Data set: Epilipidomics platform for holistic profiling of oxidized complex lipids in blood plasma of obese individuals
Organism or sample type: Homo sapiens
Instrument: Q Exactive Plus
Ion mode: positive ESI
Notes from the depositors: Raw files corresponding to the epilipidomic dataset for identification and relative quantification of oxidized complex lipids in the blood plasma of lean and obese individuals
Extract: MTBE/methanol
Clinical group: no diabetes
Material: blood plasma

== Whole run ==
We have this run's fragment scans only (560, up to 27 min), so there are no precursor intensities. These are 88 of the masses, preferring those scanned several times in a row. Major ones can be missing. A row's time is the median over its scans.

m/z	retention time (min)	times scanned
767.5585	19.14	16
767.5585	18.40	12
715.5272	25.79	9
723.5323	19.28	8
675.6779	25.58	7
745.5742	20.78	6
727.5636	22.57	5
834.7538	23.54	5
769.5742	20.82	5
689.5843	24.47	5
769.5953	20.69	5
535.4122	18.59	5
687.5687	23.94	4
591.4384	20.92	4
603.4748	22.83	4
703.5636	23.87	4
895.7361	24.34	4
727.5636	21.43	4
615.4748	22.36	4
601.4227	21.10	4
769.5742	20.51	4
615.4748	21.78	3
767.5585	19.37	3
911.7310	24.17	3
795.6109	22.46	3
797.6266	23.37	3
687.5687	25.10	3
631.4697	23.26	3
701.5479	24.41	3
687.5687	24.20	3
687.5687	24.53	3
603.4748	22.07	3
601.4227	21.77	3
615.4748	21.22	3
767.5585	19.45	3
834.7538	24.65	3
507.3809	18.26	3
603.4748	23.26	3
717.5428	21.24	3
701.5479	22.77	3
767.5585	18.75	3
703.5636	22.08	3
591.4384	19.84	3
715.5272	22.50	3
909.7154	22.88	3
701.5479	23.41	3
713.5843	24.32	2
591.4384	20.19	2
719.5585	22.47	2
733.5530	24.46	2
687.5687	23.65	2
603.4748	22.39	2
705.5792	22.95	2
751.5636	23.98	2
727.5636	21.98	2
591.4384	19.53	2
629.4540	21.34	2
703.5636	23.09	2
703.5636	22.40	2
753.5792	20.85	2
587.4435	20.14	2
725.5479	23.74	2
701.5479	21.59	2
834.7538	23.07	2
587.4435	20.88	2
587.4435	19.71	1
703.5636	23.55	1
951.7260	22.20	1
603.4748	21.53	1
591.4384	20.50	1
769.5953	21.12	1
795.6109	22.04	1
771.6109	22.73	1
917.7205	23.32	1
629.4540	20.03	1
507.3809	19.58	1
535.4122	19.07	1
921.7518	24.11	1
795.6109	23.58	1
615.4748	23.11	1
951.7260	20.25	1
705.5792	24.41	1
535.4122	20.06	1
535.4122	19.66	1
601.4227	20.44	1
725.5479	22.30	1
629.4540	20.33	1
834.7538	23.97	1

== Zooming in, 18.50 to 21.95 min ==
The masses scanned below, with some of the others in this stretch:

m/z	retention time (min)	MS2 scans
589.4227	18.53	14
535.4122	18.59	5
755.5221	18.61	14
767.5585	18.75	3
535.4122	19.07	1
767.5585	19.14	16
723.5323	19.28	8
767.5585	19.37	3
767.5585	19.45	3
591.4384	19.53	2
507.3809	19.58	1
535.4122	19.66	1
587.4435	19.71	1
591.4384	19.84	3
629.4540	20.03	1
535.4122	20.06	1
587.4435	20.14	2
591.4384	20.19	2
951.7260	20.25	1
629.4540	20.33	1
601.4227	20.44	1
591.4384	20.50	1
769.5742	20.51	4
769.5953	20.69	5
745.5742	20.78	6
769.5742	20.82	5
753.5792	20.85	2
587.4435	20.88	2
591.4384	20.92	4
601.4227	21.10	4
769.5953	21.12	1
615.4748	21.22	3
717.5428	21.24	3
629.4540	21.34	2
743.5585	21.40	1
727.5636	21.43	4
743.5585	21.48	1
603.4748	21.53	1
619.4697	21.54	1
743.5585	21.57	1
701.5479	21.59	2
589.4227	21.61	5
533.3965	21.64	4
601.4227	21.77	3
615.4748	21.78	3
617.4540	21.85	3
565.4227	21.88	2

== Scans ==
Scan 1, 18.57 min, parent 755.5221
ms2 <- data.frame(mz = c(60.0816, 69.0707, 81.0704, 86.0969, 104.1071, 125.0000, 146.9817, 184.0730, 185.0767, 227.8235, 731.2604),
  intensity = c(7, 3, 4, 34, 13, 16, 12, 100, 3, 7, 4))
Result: Fragments with one fitting formula: 104.1071 C5H14NO+, 86.0969 C5H12N+.

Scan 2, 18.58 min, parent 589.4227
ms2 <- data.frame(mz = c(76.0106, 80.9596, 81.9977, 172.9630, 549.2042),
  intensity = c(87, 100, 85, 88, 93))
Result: Ion formula probably C32H62O7P+. This scan alone may not settle the call.

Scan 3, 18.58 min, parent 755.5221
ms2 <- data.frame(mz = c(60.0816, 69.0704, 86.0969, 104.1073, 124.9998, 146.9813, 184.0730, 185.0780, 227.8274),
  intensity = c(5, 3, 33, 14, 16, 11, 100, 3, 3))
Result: Fragments with one fitting formula: 104.1073 C5H14NO+, 86.0969 C5H12N+.

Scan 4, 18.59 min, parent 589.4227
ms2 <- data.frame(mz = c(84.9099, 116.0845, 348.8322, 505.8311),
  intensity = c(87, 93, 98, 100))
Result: Ion formula probably C32H62O7P+. This scan alone may not settle the call.

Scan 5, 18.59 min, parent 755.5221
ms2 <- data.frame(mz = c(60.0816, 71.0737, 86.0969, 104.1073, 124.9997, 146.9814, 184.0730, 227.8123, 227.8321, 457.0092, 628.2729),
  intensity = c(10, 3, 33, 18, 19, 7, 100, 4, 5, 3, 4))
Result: Fragments with one fitting formula: 104.1073 C5H14NO+, 86.0969 C5H12N+. Often a marker: 104.1073 (choline); isomers are possible.

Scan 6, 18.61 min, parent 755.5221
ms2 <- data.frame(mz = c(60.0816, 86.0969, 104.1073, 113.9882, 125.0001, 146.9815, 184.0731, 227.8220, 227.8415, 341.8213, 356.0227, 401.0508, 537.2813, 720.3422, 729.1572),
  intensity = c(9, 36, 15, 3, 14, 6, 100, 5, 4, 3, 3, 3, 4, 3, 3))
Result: Fragments with one fitting formula: 104.1073 C5H14NO+, 86.0969 C5H12N+. Often a marker: 104.1073 (choline); isomers are possible.

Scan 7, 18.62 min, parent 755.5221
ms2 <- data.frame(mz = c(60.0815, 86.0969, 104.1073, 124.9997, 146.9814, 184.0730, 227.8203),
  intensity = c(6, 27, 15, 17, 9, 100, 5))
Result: Fragments with one fitting formula: 104.1073 C5H14NO+, 86.0969 C5H12N+, 60.0815 C3H10N+. Often a marker: 104.1073 (choline); isomers are possible.

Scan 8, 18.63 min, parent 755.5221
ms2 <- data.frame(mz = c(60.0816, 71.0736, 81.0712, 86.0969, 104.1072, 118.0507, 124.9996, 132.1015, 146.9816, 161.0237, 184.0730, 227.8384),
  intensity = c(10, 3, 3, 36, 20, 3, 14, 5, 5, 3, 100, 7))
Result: Fragments with one fitting formula: 104.1072 C5H14NO+, 86.0969 C5H12N+. Often a marker: 104.1072 (choline); isomers are possible.

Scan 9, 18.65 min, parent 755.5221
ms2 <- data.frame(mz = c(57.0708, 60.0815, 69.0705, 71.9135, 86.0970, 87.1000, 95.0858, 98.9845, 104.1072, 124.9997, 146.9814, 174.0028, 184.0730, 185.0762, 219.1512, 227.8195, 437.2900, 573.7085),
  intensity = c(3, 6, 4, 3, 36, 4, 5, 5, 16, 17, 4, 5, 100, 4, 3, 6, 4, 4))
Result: Fragments with one fitting formula: 104.1072 C5H14NO+, 86.0970 C5H12N+. Often a marker: 104.1072 (choline); isomers are possible.

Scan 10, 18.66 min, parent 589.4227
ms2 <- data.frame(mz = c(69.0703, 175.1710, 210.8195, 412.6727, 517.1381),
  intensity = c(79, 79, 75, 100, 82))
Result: Ion formula probably C32H62O7P+. This scan alone may not settle the call. Some main peaks are unassigned, so the spectrum may be mixed.

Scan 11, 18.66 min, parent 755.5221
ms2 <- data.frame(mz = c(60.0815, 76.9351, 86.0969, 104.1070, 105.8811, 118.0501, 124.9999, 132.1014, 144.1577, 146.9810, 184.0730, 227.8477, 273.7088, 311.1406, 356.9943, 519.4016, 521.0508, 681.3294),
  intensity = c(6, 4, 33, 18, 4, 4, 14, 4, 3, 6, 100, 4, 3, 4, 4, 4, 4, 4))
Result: Fragments with one fitting formula: 104.1070 C5H14NO+, 86.0969 C5H12N+, 60.0815 C3H10N+. Often a marker: 104.1070 (choline); isomers are possible.

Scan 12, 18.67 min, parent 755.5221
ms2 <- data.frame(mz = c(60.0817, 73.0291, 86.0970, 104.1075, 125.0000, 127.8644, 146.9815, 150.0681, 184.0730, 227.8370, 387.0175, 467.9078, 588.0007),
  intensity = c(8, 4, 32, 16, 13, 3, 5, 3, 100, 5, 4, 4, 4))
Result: Fragments with one fitting formula: 104.1075 C5H14NO+, 86.0970 C5H12N+. Often a marker: 104.1075 (choline); isomers are possible.

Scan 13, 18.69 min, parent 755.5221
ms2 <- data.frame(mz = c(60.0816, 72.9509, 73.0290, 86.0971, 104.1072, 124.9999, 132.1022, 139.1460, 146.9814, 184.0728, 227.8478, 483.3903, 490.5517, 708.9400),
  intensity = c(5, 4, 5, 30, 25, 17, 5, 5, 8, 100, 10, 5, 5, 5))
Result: Fragments with one fitting formula: 104.1072 C5H14NO+, 86.0971 C5H12N+. Often a marker: 104.1072 (choline); isomers are possible.

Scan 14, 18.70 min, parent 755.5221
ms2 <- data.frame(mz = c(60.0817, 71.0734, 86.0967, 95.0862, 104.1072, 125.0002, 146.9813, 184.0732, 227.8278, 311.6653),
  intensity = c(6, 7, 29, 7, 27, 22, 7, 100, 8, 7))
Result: Fragments with one fitting formula: 104.1072 C5H14NO+, 95.0862 C7H11+, 86.0967 C5H12N+. Often a marker: 104.1072 (choline); isomers are possible.

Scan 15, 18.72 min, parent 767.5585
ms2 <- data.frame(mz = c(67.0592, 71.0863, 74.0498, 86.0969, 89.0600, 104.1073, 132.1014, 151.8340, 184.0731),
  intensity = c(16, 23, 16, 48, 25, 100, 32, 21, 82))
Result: Fragments with one fitting formula: 104.1073 C5H14NO+, 89.0600 C4H9O2+, 86.0969 C5H12N+, 71.0863 C5H11+. Often a marker: 104.1073 (choline), 89.0600 (polyethylene glycol unit); isomers are possible.

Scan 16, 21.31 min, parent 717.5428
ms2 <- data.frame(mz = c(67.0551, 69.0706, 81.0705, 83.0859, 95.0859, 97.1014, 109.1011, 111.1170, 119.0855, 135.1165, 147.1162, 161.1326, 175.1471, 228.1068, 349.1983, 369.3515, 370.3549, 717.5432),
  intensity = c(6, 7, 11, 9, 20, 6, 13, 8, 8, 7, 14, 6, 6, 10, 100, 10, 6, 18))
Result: Ion formula probably C45H74NaO5+.

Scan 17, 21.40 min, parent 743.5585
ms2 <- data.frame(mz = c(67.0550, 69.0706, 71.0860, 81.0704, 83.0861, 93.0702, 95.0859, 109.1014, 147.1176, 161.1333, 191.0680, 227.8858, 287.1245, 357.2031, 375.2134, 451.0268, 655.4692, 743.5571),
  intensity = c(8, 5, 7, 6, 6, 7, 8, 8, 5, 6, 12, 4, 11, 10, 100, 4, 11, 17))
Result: Ion formula probably C47H76NaO5+.

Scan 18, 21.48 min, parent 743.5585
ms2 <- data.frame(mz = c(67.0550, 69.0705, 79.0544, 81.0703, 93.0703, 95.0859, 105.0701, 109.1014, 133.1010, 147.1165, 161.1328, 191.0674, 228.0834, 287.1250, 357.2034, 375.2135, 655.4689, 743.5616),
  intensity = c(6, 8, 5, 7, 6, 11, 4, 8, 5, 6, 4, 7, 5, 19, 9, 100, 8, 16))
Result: Ion formula probably C47H76NaO5+.

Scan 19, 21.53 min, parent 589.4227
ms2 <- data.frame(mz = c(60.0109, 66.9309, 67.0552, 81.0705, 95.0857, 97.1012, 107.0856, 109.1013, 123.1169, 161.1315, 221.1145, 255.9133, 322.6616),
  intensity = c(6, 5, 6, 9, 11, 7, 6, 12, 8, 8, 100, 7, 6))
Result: Fragments with one fitting formula: 109.1013 C8H13+, 107.0856 C8H11+, 97.1012 C7H13+, 95.0857 C7H11+, 81.0705 C6H9+.

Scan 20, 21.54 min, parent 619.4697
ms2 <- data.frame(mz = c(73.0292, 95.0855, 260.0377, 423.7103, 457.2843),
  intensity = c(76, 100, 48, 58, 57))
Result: Likely the lipid PA O-31:1 (C34H67O7P, [M+H]+). This scan alone may not settle the call.
Fragment ions:
  73.0292 C3H5O2+
  95.0855 C7H11+

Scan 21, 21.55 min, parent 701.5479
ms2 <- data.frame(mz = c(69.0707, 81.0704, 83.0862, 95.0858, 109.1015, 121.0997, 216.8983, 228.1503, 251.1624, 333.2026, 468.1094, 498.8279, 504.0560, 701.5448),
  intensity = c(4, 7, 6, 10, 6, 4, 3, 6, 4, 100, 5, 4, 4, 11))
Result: Ion formula probably C45H74NaO4+.

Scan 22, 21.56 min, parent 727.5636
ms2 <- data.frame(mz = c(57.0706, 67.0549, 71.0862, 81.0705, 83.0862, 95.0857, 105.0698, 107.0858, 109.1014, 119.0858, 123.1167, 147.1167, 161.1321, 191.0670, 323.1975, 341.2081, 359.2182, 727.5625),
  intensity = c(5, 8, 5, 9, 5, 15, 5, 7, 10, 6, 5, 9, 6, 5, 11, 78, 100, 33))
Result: Ion formula probably C47H76NaO4+.

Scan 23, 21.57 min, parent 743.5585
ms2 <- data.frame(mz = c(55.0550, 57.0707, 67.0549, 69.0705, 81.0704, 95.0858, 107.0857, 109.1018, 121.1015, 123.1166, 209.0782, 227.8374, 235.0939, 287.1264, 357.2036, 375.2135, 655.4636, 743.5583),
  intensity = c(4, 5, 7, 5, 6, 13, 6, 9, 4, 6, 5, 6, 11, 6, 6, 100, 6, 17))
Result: Fragments with one fitting formula: 109.1018 C8H13+, 107.0857 C8H11+, 95.0858 C7H11+, 81.0704 C6H9+, 67.0549 C5H7+.

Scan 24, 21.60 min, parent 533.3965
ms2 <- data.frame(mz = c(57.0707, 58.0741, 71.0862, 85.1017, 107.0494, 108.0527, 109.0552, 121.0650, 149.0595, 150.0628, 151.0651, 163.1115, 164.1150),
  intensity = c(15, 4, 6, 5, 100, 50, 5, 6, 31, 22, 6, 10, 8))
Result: Fragments with one fitting formula: 121.0650 C8H9O+, 107.0494 C7H7O+, 85.1017 C6H13+, 71.0862 C5H11+.

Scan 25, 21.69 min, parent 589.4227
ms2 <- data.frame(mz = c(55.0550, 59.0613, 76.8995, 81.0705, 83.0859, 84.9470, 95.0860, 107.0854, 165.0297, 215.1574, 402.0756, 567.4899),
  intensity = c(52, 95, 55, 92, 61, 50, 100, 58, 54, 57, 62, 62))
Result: Ion C32H62O7P+, likely [M+H-H2O]+ of C32H63O8P; structure open. This scan alone may not settle the call.
Fragment ions:
  55.0550 C4H7+
  81.0705 C6H9+
  83.0859 C6H11+
  95.0860 C7H11+
  107.0854 C8H11+

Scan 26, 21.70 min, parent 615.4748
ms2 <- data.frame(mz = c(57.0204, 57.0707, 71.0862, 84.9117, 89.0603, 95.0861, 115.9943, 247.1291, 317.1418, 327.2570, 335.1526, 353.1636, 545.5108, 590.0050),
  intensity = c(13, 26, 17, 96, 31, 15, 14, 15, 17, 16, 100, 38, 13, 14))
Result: Fragments with one fitting formula: 95.0861 C7H11+, 89.0603 C4H9O2+, 71.0862 C5H11+. Often a marker: 89.0603 (polyethylene glycol unit); isomers are possible.

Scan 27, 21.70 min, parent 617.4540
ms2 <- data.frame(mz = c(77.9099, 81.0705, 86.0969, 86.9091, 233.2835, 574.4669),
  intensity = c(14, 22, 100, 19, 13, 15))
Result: Fragments with one fitting formula: 86.0969 C5H12N+, 81.0705 C6H9+. Often a marker: 86.0969 (leucine or isoleucine immonium); isomers are possible.

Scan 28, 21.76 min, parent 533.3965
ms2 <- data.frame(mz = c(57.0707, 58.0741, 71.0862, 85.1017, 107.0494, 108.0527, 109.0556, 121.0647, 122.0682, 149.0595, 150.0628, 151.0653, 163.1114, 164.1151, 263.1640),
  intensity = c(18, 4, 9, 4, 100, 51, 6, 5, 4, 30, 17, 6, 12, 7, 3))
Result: Fragments with one fitting formula: 107.0494 C7H7O+, 71.0862 C5H11+.

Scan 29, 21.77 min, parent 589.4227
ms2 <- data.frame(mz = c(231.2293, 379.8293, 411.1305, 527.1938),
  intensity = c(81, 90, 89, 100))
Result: Ion formula probably C32H62O7P+. This scan alone may not settle the call.

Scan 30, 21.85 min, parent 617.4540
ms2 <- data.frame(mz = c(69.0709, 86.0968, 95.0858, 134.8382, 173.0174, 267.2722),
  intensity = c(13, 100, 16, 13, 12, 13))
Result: Fragments with one fitting formula: 95.0858 C7H11+, 86.0968 C5H12N+. Often a marker: 86.0968 (leucine or isoleucine immonium); isomers are possible.

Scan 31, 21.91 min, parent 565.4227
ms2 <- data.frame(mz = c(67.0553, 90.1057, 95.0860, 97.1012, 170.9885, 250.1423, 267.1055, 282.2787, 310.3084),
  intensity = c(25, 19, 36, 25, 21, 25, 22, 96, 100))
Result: Fragments with one fitting formula: 97.1012 C7H13+, 95.0860 C7H11+.

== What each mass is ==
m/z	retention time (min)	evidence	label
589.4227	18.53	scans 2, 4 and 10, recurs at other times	tentatively C32H62O7P+ (perhaps background, or a peak's tail)
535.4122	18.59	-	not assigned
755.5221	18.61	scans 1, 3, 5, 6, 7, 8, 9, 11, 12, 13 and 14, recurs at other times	not assigned (perhaps background, or a peak's tail)
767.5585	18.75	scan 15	not assigned
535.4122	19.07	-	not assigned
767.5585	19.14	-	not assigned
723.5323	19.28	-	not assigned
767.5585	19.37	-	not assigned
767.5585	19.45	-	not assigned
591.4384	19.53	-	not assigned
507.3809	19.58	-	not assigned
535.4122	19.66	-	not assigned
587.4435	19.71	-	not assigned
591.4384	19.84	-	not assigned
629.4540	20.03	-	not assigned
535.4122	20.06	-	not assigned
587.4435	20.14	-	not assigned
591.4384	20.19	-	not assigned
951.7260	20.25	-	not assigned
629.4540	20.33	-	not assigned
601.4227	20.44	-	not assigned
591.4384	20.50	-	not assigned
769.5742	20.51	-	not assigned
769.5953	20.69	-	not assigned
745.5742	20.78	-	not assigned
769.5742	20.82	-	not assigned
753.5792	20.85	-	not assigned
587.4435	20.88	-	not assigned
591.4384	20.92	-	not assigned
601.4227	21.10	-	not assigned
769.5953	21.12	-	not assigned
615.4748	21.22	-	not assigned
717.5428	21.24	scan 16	tentatively C45H74NaO5+
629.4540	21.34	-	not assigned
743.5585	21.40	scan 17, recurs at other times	tentatively C47H76NaO5+ (perhaps background, or a peak's tail)
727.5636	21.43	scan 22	tentatively C47H76NaO4+
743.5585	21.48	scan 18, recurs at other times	tentatively C47H76NaO5+ (perhaps background, or a peak's tail)
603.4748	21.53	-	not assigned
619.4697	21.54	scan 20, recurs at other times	likely PA O-31:1, C34H67O7P [M+H]+ (perhaps background, or a peak's tail)
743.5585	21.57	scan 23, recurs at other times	not assigned (perhaps background, or a peak's tail)
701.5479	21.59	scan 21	tentatively C45H74NaO4+
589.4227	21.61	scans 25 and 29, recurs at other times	probably C32H63O8P [M+H-H2O]+ (perhaps background, or a peak's tail)
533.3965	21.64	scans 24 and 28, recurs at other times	not assigned (perhaps background, or a peak's tail)
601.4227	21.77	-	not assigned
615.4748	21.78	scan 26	not assigned
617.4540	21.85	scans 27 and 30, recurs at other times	not assigned (perhaps background, or a peak's tail)
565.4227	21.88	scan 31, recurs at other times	not assigned (perhaps background, or a peak's tail)